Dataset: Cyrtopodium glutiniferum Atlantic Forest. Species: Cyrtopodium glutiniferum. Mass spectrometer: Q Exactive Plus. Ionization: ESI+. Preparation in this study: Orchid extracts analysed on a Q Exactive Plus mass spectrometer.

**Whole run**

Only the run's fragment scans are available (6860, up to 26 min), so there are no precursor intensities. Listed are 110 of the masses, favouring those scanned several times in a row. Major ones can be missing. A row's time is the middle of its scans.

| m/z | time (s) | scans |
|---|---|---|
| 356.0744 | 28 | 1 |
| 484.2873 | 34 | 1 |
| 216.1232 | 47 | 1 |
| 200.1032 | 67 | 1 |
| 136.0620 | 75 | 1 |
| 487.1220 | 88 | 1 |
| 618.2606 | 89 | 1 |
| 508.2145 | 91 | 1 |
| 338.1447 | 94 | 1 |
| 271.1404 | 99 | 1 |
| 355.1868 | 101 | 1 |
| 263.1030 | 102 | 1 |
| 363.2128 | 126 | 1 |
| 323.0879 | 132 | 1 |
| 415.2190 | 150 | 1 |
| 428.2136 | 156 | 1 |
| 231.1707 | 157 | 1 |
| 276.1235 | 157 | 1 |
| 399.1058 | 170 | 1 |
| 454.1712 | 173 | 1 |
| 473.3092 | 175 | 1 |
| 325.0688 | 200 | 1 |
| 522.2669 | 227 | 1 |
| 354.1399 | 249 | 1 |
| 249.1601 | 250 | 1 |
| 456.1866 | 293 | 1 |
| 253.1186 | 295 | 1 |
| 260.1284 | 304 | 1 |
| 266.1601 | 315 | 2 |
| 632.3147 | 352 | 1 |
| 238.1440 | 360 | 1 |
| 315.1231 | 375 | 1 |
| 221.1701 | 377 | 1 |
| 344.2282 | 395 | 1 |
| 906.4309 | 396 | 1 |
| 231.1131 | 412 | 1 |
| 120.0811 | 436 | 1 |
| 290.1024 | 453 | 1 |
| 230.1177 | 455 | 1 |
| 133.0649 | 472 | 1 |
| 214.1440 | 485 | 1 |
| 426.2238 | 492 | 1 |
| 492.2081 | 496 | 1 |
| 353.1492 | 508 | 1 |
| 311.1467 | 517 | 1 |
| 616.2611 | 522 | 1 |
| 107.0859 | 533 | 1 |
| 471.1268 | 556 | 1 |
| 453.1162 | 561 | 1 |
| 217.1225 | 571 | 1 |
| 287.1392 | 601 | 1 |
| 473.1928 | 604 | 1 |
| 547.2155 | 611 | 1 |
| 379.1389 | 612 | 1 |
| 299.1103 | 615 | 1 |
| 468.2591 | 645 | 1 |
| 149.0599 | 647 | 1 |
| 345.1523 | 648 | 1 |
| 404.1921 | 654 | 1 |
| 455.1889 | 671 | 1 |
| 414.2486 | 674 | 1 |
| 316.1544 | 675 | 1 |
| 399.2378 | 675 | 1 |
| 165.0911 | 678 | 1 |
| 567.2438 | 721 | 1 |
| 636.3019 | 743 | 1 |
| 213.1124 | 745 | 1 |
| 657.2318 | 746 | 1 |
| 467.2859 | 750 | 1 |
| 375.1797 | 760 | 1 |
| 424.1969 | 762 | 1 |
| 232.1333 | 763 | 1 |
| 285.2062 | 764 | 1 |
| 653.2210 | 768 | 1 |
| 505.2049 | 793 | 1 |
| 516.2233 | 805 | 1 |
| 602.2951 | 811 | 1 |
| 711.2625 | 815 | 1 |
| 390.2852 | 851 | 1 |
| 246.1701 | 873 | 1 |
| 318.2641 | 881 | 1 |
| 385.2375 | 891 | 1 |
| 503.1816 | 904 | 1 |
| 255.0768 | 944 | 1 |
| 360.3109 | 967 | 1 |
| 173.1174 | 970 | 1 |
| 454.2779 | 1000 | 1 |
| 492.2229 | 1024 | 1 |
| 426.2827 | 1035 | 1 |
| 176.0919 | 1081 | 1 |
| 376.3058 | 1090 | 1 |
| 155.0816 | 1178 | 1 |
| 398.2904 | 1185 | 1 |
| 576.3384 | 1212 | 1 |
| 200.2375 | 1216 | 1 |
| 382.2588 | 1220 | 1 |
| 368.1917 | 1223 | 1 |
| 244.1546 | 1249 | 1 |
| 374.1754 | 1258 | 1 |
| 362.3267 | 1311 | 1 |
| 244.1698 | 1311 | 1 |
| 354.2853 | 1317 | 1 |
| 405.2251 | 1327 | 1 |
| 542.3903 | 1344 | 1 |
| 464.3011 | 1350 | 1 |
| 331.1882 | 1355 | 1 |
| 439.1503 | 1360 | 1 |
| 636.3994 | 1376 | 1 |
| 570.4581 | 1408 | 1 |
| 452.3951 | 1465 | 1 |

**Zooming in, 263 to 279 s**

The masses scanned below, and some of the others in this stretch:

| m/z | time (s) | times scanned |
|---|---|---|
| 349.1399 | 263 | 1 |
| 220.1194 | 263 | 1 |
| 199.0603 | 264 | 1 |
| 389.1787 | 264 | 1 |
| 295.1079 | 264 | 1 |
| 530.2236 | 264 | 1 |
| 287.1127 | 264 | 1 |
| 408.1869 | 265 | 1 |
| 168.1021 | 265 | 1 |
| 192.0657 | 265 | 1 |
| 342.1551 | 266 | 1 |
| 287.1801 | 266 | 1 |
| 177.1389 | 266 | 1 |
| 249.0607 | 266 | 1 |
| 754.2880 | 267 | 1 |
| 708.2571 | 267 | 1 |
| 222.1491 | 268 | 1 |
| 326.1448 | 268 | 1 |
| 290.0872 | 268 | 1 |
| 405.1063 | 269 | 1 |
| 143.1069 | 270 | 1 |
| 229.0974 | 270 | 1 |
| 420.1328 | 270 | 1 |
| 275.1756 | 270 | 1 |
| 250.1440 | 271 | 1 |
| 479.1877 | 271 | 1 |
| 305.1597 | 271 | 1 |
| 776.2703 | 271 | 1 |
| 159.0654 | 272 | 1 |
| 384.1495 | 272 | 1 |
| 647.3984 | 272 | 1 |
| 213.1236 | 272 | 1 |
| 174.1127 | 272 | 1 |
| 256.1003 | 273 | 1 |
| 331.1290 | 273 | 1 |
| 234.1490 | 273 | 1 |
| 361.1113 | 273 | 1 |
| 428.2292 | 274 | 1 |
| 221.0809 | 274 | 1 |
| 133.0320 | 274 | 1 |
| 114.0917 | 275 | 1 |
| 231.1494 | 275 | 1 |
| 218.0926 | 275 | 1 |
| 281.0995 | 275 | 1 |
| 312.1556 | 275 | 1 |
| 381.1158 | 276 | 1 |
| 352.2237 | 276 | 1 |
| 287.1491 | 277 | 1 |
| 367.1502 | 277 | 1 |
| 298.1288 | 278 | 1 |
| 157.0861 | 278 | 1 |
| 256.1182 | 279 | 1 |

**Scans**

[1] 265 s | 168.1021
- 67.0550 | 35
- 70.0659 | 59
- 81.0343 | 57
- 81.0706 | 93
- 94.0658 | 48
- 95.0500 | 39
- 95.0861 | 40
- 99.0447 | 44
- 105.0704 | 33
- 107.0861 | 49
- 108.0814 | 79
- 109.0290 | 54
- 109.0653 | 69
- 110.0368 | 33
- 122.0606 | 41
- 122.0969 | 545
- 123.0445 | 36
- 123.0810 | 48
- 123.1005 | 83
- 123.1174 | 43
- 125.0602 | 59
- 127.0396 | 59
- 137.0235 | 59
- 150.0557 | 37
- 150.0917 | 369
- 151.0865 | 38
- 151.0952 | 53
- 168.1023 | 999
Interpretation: The ion is C9H14NO2+. Estimated probability 0.98.
Annotated peaks: m/z 67.0550 C5H7+ | m/z 70.0659 C4H8N+ (loss of C5H6O2) | m/z 81.0343 C5H5O+ (loss of C4H9NO) | m/z 81.0706 C6H9+ (loss of C3H5NO2) | m/z 94.0658 C6H8N+ (loss of C3H6O2) | m/z 95.0500 C6H7O+ (loss of C3H7NO) | m/z 95.0861 C7H11+ (loss of C2H3NO2) | m/z 99.0447 C5H7O2+ (loss of C4H7N) | m/z 105.0704 C8H9+ (loss of CH5NO2) | m/z 107.0861 C8H11+ (loss of CH3NO2) | m/z 108.0814 C7H10N+ (loss of C2H4O2) | m/z 109.0290 C6H5O2+ (loss of C3H9N) | m/z 109.0653 C7H9O+ (loss of C2H5NO) | m/z 122.0606 C7H8NO+ (loss of C2H6O) | m/z 122.0969 C8H12N+ (loss of CH2O2) | m/z 123.0445 C7H7O2+ (loss of C2H7N) | m/z 123.0810 C8H11O+ (loss of CH3NO) | m/z 125.0602 C7H9O2+ (loss of C2H5N) | m/z 150.0917 C9H12NO+ (loss of H2O) | m/z 168.1023 precursor

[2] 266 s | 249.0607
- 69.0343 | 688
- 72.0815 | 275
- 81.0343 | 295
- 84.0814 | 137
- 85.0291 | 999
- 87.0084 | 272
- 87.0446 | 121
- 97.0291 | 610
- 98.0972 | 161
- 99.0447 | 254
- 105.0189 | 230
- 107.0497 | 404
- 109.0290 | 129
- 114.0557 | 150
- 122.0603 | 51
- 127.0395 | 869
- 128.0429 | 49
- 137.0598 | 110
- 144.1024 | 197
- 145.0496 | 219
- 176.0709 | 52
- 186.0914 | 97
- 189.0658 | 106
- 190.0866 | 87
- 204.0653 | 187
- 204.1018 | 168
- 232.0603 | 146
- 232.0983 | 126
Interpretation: Ion C9H13O8+; neutral C9H12O8, RDBE 4; structure open.
Annotated peaks: m/z 69.0343 C4H5O+ | m/z 81.0343 C5H5O+ | m/z 85.0291 C4H5O2+ | m/z 87.0084 C3H3O3+ | m/z 87.0446 C4H7O2+ | m/z 97.0291 C5H5O2+ | m/z 99.0447 C5H7O2+ | m/z 105.0189 C3H5O4+ | m/z 107.0497 C7H7O+ | m/z 109.0290 C6H5O2+ | m/z 127.0395 C6H7O3+ | m/z 137.0598 C8H9O2+ | m/z 145.0496 C6H9O4+

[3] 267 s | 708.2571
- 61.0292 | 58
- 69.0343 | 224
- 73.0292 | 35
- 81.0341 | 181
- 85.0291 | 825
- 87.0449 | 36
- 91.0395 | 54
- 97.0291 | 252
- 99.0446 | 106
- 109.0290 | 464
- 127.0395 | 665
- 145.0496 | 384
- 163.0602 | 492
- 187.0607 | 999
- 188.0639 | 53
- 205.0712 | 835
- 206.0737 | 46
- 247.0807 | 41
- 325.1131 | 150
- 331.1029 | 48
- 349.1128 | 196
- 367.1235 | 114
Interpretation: C26H46NO21+; most likely C26H42O21 as [M+NH4]+. No structure assigned. Estimated probability 0.99. Class: Organooxygen compounds.
Annotated peaks: m/z 61.0292 C2H5O2+ | m/z 69.0343 C4H5O+ | m/z 81.0341 C5H5O+ | m/z 85.0291 C4H5O2+ | m/z 91.0395 C3H7O3+ | m/z 97.0291 C5H5O2+ | m/z 99.0446 C5H7O2+ | m/z 109.0290 C6H5O2+ | m/z 127.0395 C6H7O3+ | m/z 145.0496 C6H9O4+ | m/z 163.0602 C6H11O5+ | m/z 187.0607 C8H11O5+ | m/z 205.0712 C8H13O6+ | m/z 331.1029 C14H19O9+

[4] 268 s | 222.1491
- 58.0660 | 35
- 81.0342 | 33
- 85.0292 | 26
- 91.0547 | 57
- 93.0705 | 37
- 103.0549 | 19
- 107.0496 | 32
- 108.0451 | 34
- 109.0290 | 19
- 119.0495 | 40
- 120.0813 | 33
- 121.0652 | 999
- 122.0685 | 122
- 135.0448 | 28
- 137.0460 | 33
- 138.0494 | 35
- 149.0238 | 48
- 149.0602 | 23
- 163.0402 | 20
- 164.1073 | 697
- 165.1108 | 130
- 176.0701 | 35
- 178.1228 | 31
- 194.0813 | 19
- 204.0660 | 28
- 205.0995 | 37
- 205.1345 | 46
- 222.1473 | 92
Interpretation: The ion is C13H20NO2+. Estimated probability 1.00.
Annotated peaks: m/z 91.0547 C7H7+ | m/z 121.0652 C8H9O+ | m/z 164.1073 C10H14NO+ (loss of C3H6O) | m/z 222.1473 precursor

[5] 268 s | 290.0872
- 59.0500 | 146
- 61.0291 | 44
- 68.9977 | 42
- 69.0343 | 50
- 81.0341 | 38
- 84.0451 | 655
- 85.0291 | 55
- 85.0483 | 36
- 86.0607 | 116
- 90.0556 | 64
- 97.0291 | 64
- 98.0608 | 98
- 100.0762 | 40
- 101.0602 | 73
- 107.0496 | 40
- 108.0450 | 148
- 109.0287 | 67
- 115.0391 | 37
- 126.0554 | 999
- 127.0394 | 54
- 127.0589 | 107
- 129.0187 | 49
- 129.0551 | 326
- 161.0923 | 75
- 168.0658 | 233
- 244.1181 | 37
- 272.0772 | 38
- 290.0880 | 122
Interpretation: Best ion formula, uncertain: C11H16NO8+. Estimated probability 0.82.
Annotated peaks: m/z 59.0500 C3H7O+ | m/z 61.0291 C2H5O2+ | m/z 68.9977 C3HO2+ | m/z 69.0343 C4H5O+ | m/z 84.0451 C4H6NO+ | m/z 85.0291 C4H5O2+ | m/z 86.0607 C4H8NO+ | m/z 90.0556 C3H8NO2+ | m/z 97.0291 C5H5O2+ | m/z 98.0608 C5H8NO+ | m/z 101.0602 C5H9O2+ | m/z 107.0496 C7H7O+ | m/z 108.0450 C6H6NO+ | m/z 109.0287 C6H5O2+ | m/z 126.0554 C6H8NO2+ | m/z 127.0394 C6H7O3+ | m/z 129.0187 C5H5O4+ | m/z 129.0551 C6H9O3+ | m/z 168.0658 C8H10NO3+ | m/z 290.0880 precursor

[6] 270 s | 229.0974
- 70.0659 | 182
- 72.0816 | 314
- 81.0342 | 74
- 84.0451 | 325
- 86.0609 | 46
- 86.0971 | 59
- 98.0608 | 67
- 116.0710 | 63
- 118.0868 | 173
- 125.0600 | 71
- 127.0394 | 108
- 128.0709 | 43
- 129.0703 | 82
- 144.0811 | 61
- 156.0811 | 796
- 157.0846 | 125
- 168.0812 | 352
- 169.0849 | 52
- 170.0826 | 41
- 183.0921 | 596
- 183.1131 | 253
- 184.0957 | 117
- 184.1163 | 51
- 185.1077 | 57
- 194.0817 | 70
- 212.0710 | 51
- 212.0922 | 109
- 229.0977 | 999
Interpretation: The ion is C13H13N2O2+. Estimated probability 1.00.
Annotated peaks: m/z 70.0659 C4H8N+ | m/z 81.0342 C5H5O+ | m/z 84.0451 C4H6NO+ | m/z 86.0609 C4H8NO+ | m/z 98.0608 C5H8NO+ | m/z 125.0600 C7H9O2+ | m/z 129.0703 C10H9+ | m/z 144.0811 C10H10N+ (loss of C3H3NO2) | m/z 156.0811 C11H10N+ (loss of C2H3NO2) | m/z 168.0812 C12H10N+ (loss of CH3NO2) | m/z 183.0921 C12H11N2+ (loss of CH2O2) | m/z 185.1077 C12H13N2+ (loss of CO2) | m/z 212.0710 C13H10NO2+ (loss of NH3) | m/z 229.0977 precursor

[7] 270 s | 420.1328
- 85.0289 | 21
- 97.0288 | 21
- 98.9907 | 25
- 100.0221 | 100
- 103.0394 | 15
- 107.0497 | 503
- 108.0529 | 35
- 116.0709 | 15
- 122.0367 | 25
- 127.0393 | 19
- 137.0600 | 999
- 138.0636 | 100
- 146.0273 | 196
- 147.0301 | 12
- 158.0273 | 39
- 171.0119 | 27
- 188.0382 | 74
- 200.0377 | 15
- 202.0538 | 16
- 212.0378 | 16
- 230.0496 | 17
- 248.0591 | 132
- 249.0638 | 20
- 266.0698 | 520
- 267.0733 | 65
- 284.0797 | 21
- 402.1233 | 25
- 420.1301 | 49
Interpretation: C17H26NO9S+; most likely C17H25NO9S as [M+H]+. No structure assigned. Estimated probability 0.89.
Annotated peaks: m/z 100.0221 C4H6NS+ | m/z 107.0497 C7H7O+ | m/z 137.0600 C8H9O2+ | m/z 146.0273 C5H8NO2S+ | m/z 188.0382 C7H10NO3S+ | m/z 248.0591 C9H14NO5S+ | m/z 266.0698 C9H16NO6S+ | m/z 420.1301 precursor

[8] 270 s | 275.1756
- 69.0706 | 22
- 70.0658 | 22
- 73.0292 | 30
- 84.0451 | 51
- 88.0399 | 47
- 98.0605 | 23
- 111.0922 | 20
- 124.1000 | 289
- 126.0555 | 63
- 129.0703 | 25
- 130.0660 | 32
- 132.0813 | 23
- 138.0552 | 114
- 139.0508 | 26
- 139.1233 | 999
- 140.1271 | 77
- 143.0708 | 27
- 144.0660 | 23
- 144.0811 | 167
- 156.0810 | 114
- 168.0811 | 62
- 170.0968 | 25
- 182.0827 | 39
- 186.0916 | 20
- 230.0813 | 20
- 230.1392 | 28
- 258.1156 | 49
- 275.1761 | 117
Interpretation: The ion is C16H23N2O2+. This ion alone may not settle the call. Estimated probability 0.96.
Annotated peaks: m/z 84.0451 C4H6NO+ | m/z 88.0399 C3H6NO2+ | m/z 126.0555 C6H8NO2+ | m/z 138.0552 C7H8NO2+ | m/z 139.1233 C8H15N2+ | m/z 144.0811 C10H10N+ | m/z 156.0810 C11H10N+ | m/z 275.1761 precursor

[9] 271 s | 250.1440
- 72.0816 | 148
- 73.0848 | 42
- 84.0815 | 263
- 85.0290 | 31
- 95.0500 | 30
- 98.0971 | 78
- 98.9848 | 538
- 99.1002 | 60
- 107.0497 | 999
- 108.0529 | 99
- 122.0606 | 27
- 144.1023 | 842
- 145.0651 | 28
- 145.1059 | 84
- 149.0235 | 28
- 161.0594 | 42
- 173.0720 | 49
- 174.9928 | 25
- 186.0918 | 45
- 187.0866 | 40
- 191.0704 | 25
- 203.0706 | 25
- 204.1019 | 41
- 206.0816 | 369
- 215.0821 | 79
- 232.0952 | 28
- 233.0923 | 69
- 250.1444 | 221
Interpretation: The ion is C14H20NO3+. Estimated probability 0.99.
Annotated peaks: m/z 72.0816 C4H10N+ | m/z 84.0815 C5H10N+ | m/z 98.0971 C6H12N+ | m/z 107.0497 C7H7O+ | m/z 144.1023 C7H14NO2+ | m/z 161.0594 C10H9O2+ (loss of C4H11NO) | m/z 186.0918 C12H12NO+ | m/z 204.1019 C12H14NO2+ (loss of C2H6O) | m/z 206.0816 C11H12NO3+ (loss of C3H8) | m/z 250.1444 precursor

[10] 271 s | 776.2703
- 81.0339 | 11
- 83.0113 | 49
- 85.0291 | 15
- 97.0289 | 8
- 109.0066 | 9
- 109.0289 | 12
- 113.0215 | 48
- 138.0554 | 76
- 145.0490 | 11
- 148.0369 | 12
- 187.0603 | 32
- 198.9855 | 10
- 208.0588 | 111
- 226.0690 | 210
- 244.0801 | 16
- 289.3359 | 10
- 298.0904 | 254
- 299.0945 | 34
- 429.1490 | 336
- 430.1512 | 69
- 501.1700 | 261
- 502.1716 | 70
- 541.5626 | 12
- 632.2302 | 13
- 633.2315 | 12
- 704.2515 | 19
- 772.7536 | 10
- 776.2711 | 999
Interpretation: Best ion formula, uncertain: C30H47N3NaO19+. Estimated probability 0.54.
Annotated peaks: m/z 83.0113 C2H4NaO2+ | m/z 85.0291 C4H5O2+ | m/z 113.0215 C3H6NaO3+ | m/z 138.0554 C7H8NO2+ | m/z 187.0603 C8H11O5+ | m/z 208.0588 C8H11NNaO4+ | m/z 226.0690 C8H13NNaO5+ | m/z 244.0801 C8H15NNaO6+ | m/z 298.0904 C11H17NNaO7+ | m/z 429.1490 C16H26N2NaO10+ | m/z 501.1700 C19H30N2NaO12+ | m/z 704.2515 C27H43N3NaO17+ (loss of C3H4O2) | m/z 776.2711 precursor
Candidates for C30H47N3O19 [M+Na]+, with the chance of each: 0.15 CC(=O)NC1C(OC2C3COC(O3)C(NC(C)=O)C2OC(C)C(=O)O)OC(CO)C(OC2OC(CO)C(O)C(OC(C)C(=O)O)C2NC(C)=O)C1O (in silico) | 0.85 not listed

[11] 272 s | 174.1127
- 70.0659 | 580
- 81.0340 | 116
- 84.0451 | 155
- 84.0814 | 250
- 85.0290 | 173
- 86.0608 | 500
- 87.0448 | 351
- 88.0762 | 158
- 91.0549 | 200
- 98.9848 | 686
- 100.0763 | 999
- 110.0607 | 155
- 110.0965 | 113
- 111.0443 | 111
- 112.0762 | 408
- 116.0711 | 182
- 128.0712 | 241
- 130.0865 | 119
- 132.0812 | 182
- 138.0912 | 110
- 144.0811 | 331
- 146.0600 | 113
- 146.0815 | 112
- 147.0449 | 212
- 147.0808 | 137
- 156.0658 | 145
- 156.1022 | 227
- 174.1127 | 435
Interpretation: The ion is C8H16NO3+. Estimated probability 0.99.
Annotated peaks: m/z 70.0659 C4H8N+ | m/z 81.0340 C5H5O+ | m/z 84.0451 C4H6NO+ (loss of C4H10O2) | m/z 84.0814 C5H10N+ (loss of C3H6O3) | m/z 85.0290 C4H5O2+ (loss of C4H11NO) | m/z 86.0608 C4H8NO+ (loss of C4H8O2) | m/z 87.0448 C4H7O2+ (loss of C4H9NO) | m/z 88.0762 C4H10NO+ (loss of C4H6O2) | m/z 91.0549 C7H7+ | m/z 100.0763 C5H10NO+ (loss of C3H6O2) | m/z 110.0607 C6H8NO+ | m/z 110.0965 C7H12N+ (loss of CH2O2 + H2O) | m/z 111.0443 C6H7O2+ | m/z 112.0762 C6H10NO+ (loss of C2H6O2) | m/z 116.0711 C5H10NO2+ (loss of C3H6O) | m/z 128.0712 C6H10NO2+ (loss of C2H6O) | m/z 130.0865 C6H12NO2+ (loss of C2H4O) | m/z 138.0912 C8H12NO+ (loss of 2 H2O) | m/z 146.0815 C6H12NO3+ (loss of C2H4) | m/z 156.1022 C8H14NO2+ (loss of H2O) | m/z 174.1127 precursor

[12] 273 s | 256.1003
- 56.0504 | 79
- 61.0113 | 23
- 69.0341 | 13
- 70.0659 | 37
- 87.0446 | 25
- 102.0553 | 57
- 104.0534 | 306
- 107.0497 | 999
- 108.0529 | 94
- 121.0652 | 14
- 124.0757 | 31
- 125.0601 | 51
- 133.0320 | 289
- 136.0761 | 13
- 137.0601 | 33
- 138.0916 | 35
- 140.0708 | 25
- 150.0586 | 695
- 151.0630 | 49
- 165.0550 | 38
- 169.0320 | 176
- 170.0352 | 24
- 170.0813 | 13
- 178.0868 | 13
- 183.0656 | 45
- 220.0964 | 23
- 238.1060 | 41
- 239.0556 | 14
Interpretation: C12H18NO3S+; most likely C12H17NO3S as [M+H]+. No structure assigned. Estimated probability 0.99. Class: Carboxylic acids and derivatives.
Annotated peaks: m/z 56.0504 C3H6N+ | m/z 102.0553 C4H8NO2+ | m/z 104.0534 C4H10NS+ | m/z 107.0497 C7H7O+ | m/z 125.0601 C7H9O2+ | m/z 133.0320 C5H9O2S+ | m/z 150.0586 C5H12NO2S+ | m/z 169.0320 C8H9O2S+ (loss of C4H9NO)

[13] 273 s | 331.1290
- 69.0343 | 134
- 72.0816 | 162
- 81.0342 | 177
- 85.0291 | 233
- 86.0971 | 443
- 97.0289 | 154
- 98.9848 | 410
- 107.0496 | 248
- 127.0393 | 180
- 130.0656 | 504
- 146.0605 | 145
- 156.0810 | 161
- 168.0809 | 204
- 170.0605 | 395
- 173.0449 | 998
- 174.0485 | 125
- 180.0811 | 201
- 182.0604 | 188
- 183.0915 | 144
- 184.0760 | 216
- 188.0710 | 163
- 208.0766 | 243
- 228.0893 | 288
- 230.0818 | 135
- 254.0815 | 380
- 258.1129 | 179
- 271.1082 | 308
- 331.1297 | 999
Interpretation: Best ion formula, uncertain: C17H19N2O5+. This ion alone may not settle the call. Estimated probability 0.59.
Annotated peaks: m/z 69.0343 C4H5O+ | m/z 72.0816 C4H10N+ | m/z 81.0342 C5H5O+ | m/z 85.0291 C4H5O2+ | m/z 86.0971 C5H12N+ | m/z 97.0289 C5H5O2+ | m/z 107.0496 C7H7O+ | m/z 127.0393 C6H7O3+ | m/z 130.0656 C9H8N+ | m/z 146.0605 C9H8NO+ | m/z 156.0810 C11H10N+ | m/z 168.0809 C12H10N+ | m/z 170.0605 C11H8NO+ | m/z 173.0449 C7H9O5+ | m/z 180.0811 C13H10N+ | m/z 182.0604 C12H8NO+ | m/z 183.0915 C12H11N2+ | m/z 184.0760 C12H10NO+ | m/z 188.0710 C11H10NO2+ | m/z 208.0766 C14H10NO+ | m/z 230.0818 C13H12NO3+ | m/z 254.0815 C15H12NO3+ (loss of C2H7NO2) | m/z 258.1129 C15H16NO3+ (loss of C2H3NO2) | m/z 271.1082 C15H15N2O3+ (loss of C2H4O2) | m/z 331.1297 precursor

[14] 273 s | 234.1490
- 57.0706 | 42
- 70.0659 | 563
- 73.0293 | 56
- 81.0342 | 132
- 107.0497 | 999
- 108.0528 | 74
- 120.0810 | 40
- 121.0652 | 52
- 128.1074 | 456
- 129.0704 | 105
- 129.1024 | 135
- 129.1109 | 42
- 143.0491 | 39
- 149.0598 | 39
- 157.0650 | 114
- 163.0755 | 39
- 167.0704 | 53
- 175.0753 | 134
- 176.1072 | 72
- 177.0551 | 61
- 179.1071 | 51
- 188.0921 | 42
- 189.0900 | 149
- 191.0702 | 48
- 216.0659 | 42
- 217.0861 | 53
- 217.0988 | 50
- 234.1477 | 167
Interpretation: The ion is C14H20NO2+. Estimated probability 0.99.
Annotated peaks: m/z 57.0706 C4H9+ | m/z 70.0659 C4H8N+ | m/z 73.0293 C3H5O2+ | m/z 81.0342 C5H5O+ | m/z 107.0497 C7H7O+ | m/z 120.0810 C8H10N+ | m/z 121.0652 C8H9O+ | m/z 128.1074 C7H14NO+ | m/z 129.0704 C10H9+ | m/z 157.0650 C11H9O+ | m/z 175.0753 C11H11O2+ (loss of C3H9N) | m/z 176.1072 C11H14NO+ (loss of C3H6O) | m/z 179.1071 C11H15O2+ (loss of C3H5N) | m/z 234.1477 precursor

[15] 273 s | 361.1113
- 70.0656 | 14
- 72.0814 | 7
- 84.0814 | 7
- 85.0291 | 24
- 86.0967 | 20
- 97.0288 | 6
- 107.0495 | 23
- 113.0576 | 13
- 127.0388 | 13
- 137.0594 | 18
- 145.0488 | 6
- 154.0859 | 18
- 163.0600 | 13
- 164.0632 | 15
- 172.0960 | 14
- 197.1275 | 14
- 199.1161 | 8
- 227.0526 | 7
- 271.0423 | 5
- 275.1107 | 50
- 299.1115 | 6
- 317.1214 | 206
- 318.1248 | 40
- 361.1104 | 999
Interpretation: C13H22NaO10+; most likely C13H22O10 as [M+Na]+. No structure assigned. Estimated probability 0.98.
Annotated peaks: m/z 85.0291 C4H5O2+ | m/z 107.0495 C7H7O+ | m/z 113.0576 C4H10NaO2+ | m/z 127.0388 C6H7O3+ | m/z 137.0594 C8H9O2+ | m/z 163.0600 C6H11O5+ | m/z 275.1107 C10H20NaO7+ (loss of C3H2O3) | m/z 317.1214 C12H22NaO8+ (loss of CO2) | m/z 361.1104 precursor

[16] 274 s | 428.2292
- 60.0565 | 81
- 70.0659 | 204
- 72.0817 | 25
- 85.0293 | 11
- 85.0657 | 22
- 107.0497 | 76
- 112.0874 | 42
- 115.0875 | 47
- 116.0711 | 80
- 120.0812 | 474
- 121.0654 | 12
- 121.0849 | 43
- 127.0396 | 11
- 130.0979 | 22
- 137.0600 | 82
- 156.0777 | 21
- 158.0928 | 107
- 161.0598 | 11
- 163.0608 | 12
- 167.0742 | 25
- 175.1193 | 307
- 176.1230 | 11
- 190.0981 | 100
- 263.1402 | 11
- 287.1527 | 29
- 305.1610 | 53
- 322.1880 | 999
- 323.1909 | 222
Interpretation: C22H30N5O4+; most likely C22H29N5O4 as [M+H]+. No structure assigned. Estimated probability 0.97.
Annotated peaks: m/z 70.0659 C4H8N+ | m/z 107.0497 C7H7O+ | m/z 112.0874 C5H10N3+ | m/z 115.0875 C5H11N2O+ | m/z 116.0711 C5H10NO2+ | m/z 120.0812 C8H10N+ | m/z 137.0600 C8H9O2+ | m/z 158.0928 C6H12N3O2+ | m/z 175.1193 C6H15N4O2+ | m/z 190.0981 C10H12N3O+ | m/z 322.1880 C15H24N5O3+
Candidates for C22H29N5O4 [M+H]+, with the chance of each: 0.12 NC(N)=NCCCC(NC(=O)C(Cc1ccccc1)NCc1ccccc1O)C(=O)O (in silico) | 0.88 not listed

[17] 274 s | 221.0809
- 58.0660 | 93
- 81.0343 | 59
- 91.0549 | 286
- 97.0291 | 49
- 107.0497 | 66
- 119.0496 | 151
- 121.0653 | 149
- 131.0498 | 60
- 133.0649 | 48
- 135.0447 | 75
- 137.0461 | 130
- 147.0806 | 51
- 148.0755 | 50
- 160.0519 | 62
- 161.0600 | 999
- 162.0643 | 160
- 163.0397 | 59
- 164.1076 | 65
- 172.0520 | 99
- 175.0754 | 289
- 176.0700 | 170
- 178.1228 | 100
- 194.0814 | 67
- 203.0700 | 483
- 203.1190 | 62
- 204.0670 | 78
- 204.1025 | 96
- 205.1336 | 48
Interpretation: The ion is C12H13O4+. Estimated probability 1.00.
Annotated peaks: m/z 81.0343 C5H5O+ | m/z 91.0549 C7H7+ | m/z 97.0291 C5H5O2+ | m/z 107.0497 C7H7O+ | m/z 119.0496 C8H7O+ | m/z 121.0653 C8H9O+ | m/z 131.0498 C9H7O+ (loss of C3H6O3) | m/z 133.0649 C9H9O+ (loss of C3H4O3) | m/z 135.0447 C8H7O2+ (loss of C4H6O2) | m/z 147.0806 C10H11O+ (loss of C2H2O3) | m/z 161.0600 C10H9O2+ (loss of C2H4O2) | m/z 163.0397 C9H7O3+ (loss of C3H6O) | m/z 175.0754 C11H11O2+ (loss of CH2O2)

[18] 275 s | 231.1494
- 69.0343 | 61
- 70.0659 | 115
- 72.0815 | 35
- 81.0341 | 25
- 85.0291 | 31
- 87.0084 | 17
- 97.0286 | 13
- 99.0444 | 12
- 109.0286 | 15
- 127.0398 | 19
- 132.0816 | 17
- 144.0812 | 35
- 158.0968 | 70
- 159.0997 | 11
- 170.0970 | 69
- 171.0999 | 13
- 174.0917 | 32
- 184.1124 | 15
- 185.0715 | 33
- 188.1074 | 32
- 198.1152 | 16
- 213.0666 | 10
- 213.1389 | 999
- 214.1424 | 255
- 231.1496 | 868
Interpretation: C14H19N2O+; most likely C14H18N2O as [M+H]+. No structure assigned. Estimated probability 0.99. Class: Indoles and derivatives.
Annotated peaks: m/z 69.0343 C4H5O+ | m/z 70.0659 C4H8N+ | m/z 158.0968 C11H12N+ (loss of C3H7NO) | m/z 170.0970 C12H12N+ (loss of C2H7NO) | m/z 213.1389 C14H17N2+ (loss of H2O) | m/z 231.1496 precursor

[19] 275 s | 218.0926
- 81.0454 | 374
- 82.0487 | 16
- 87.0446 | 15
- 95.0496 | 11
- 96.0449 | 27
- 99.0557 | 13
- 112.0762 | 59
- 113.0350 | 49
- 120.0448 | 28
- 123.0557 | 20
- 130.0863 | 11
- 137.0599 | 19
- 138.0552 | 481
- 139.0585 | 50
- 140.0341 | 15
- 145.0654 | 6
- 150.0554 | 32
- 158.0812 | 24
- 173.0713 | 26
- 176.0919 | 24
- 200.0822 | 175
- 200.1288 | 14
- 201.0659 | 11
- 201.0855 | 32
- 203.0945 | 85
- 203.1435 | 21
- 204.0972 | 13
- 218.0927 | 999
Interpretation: C11H12N3O2+; most likely C11H11N3O2 as [M+H]+. No structure assigned. Estimated probability 0.99.
Annotated peaks: m/z 81.0454 C4H5N2+ | m/z 96.0449 C5H6NO+ | m/z 113.0350 C4H5N2O2+ | m/z 120.0448 C7H6NO+ (loss of C4H6N2O) | m/z 123.0557 C6H7N2O+ (loss of C5H5NO) | m/z 138.0552 C7H8NO2+ (loss of C4H4N2) | m/z 150.0554 C8H8NO2+ (loss of C3H4N2) | m/z 173.0713 C10H9N2O+ (loss of CH3NO) | m/z 200.0822 C11H10N3O+ (loss of H2O) | m/z 218.0927 precursor

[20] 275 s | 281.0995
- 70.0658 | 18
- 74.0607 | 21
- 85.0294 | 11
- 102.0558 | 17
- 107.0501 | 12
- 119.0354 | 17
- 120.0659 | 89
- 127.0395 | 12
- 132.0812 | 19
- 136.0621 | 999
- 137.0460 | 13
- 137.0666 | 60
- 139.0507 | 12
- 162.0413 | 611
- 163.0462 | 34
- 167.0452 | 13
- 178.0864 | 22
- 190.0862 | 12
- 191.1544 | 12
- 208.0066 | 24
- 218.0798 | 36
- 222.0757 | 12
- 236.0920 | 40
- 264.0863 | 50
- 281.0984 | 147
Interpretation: C10H13N6O4+; most likely C10H12N6O4 as [M+H]+. No structure assigned. Estimated probability 0.98.
Annotated peaks: m/z 120.0659 C4H10NO3+ | m/z 136.0621 C5H6N5+ | m/z 162.0413 C6H4N5O+ | m/z 281.0984 precursor
Candidates for C10H12N6O4 [M+H]+, with the chance of each: 0.61 3-hydroxy-2-(7H-purin-6-ylcarbamoylamino)butanoic acid, CC(O)C(NC(=O)Nc1ncnc2nc[nH]c12)C(=O)O | 0.39 not listed

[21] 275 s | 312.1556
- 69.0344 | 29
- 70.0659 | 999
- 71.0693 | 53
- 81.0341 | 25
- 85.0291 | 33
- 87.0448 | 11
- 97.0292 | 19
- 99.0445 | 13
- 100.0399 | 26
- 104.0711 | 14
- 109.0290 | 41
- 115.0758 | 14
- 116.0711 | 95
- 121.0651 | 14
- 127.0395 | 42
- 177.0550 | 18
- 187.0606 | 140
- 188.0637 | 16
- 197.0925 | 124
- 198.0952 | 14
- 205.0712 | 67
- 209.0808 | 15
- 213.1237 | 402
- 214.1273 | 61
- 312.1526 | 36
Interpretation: C14H22N3O5+; most likely C14H21N3O5 as [M+H]+. No structure assigned. Estimated probability 0.96. Class: Polypeptides.
Annotated peaks: m/z 70.0659 C4H8N+ | m/z 109.0290 C6H5O2+ | m/z 116.0711 C5H10NO2+ | m/z 127.0395 C6H7O3+ | m/z 187.0606 C8H11O5+ | m/z 197.0925 C9H13N2O3+ | m/z 213.1237 C10H17N2O3+ (loss of C4H5NO2)
Candidates for C14H21N3O5 [M+H]+, with the chance of each: 0.20 CC(=O)NCC(=O)N1CCCC1C(=O)N1CCCC1C(=O)O (in silico) | 0.80 not listed

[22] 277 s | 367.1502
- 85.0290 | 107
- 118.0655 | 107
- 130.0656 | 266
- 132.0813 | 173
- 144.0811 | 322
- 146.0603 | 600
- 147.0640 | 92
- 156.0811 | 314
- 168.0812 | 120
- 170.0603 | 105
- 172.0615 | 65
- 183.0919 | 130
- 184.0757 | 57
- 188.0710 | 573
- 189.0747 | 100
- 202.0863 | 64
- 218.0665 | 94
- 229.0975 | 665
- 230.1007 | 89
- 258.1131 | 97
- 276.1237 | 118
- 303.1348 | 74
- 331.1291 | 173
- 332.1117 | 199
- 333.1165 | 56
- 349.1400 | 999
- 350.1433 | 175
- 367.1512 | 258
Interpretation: [M+H]+ of C17H22N2O7; best candidate, uncertain: 1-beta-D-Glucopyranosyl-L-tryptophan, NC(Cc1cn(C2OC(CO)C(O)C(O)C2O)c2ccccc12)C(=O)O. Estimated probability 0.57. Class: Nucleoside and nucleotide analogues.
Annotated peaks: m/z 85.0290 C4H5O2+ | m/z 118.0655 C8H8N+ | m/z 130.0656 C9H8N+ | m/z 132.0813 C9H10N+ | m/z 144.0811 C10H10N+ | m/z 146.0603 C9H8NO+ | m/z 156.0811 C11H10N+ | m/z 168.0812 C12H10N+ | m/z 170.0603 C11H8NO+ | m/z 172.0615 C7H10NO4+ | m/z 183.0919 C12H11N2+ | m/z 184.0757 C12H10NO+ | m/z 188.0710 C11H10NO2+ | m/z 202.0863 C12H12NO2+ | m/z 218.0665 C8H12NO6+ | m/z 229.0975 C13H13N2O2+ | m/z 258.1131 C15H16NO3+ | m/z 276.1237 C15H18NO4+ (loss of C2H5NO3) | m/z 303.1348 C16H19N2O4+ (loss of CH2O2 + H2O) | m/z 349.1400 C17H21N2O6+ (loss of H2O) | m/z 367.1512 precursor
Candidates for C17H22N2O7 [M+H]+, with the chance of each: 0.57 1-beta-D-Glucopyranosyl-L-tryptophan, NC(Cc1cn(C2OC(CO)C(O)C(O)C2O)c2ccccc12)C(=O)O | 0.09 Tryptophan 2-C-mannoside, NC(Cc1c(C2OC(CO)C(O)C(O)C2O)[nH]c2ccccc12)C(=O)O | 0.34 not listed

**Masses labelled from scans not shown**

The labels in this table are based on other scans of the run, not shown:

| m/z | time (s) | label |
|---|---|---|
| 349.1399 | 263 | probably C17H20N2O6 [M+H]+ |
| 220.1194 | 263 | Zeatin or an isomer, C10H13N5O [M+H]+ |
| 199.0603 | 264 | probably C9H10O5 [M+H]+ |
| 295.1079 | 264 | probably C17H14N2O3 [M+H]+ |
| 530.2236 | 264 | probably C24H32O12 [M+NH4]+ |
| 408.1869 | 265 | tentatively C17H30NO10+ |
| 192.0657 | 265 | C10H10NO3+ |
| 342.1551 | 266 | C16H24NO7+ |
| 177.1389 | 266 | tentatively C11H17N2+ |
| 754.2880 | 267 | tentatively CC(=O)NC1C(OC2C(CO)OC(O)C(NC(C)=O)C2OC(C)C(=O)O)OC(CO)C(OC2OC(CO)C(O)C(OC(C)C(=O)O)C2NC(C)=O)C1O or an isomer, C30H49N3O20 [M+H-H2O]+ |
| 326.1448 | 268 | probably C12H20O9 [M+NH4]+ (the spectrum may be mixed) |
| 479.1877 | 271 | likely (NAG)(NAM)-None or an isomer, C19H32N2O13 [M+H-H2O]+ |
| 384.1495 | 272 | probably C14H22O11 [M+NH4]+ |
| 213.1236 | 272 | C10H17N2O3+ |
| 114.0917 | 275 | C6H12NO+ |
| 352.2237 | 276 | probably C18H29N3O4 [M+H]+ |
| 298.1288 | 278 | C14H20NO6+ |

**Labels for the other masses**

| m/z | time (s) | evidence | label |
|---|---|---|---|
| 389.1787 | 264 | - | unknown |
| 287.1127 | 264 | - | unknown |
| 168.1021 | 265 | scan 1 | C9H14NO2+ |
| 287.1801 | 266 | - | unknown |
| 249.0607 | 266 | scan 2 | C9H13O8+ |
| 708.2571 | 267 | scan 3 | probably C26H42O21 [M+NH4]+ |
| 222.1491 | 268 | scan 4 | C13H20NO2+ |
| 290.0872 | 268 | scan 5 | tentatively C11H16NO8+ |
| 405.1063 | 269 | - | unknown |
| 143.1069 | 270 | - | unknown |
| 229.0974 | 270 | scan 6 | C13H13N2O2+ |
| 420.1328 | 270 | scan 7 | probably C17H25NO9S [M+H]+ |
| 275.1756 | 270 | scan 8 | probably C16H23N2O2+ |
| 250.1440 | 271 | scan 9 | C14H20NO3+ |
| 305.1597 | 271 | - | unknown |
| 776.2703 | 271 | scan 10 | tentatively C30H47N3NaO19+ |
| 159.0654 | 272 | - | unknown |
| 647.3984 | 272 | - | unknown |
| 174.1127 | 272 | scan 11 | C8H16NO3+ |
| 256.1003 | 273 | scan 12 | probably C12H17NO3S [M+H]+ |
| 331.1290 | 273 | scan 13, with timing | probably [M+H-2H2O]+ of the molecule that gives 367.1502 (tentatively 1-beta-D-Glucopyranosyl-L-tryptophan) |
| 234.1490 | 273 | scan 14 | C14H20NO2+ |
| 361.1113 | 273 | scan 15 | probably C13H22O10 [M+Na]+ |
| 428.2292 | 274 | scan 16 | probably C22H29N5O4 [M+H]+ |
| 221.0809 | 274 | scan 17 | C12H13O4+ |
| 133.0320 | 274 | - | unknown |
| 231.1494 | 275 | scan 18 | probably C14H18N2O [M+H]+ |
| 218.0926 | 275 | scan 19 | probably C11H11N3O2 [M+H]+ |
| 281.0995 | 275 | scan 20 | probably C10H12N6O4 [M+H]+ |
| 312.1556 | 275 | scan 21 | probably C14H21N3O5 [M+H]+ |
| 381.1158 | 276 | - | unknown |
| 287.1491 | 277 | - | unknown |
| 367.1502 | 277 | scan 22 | tentatively 1-beta-D-Glucopyranosyl-L-tryptophan, C17H22N2O7 [M+H]+ |
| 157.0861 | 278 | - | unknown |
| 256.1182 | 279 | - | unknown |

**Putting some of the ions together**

- At 277 s, 2 masses probably come from one molecule, tentatively 1-beta-D-Glucopyranosyl-L-tryptophan (C17H22N2O7): 367.1502 [M+H]+ and 331.1290 [M+H-2H2O]+.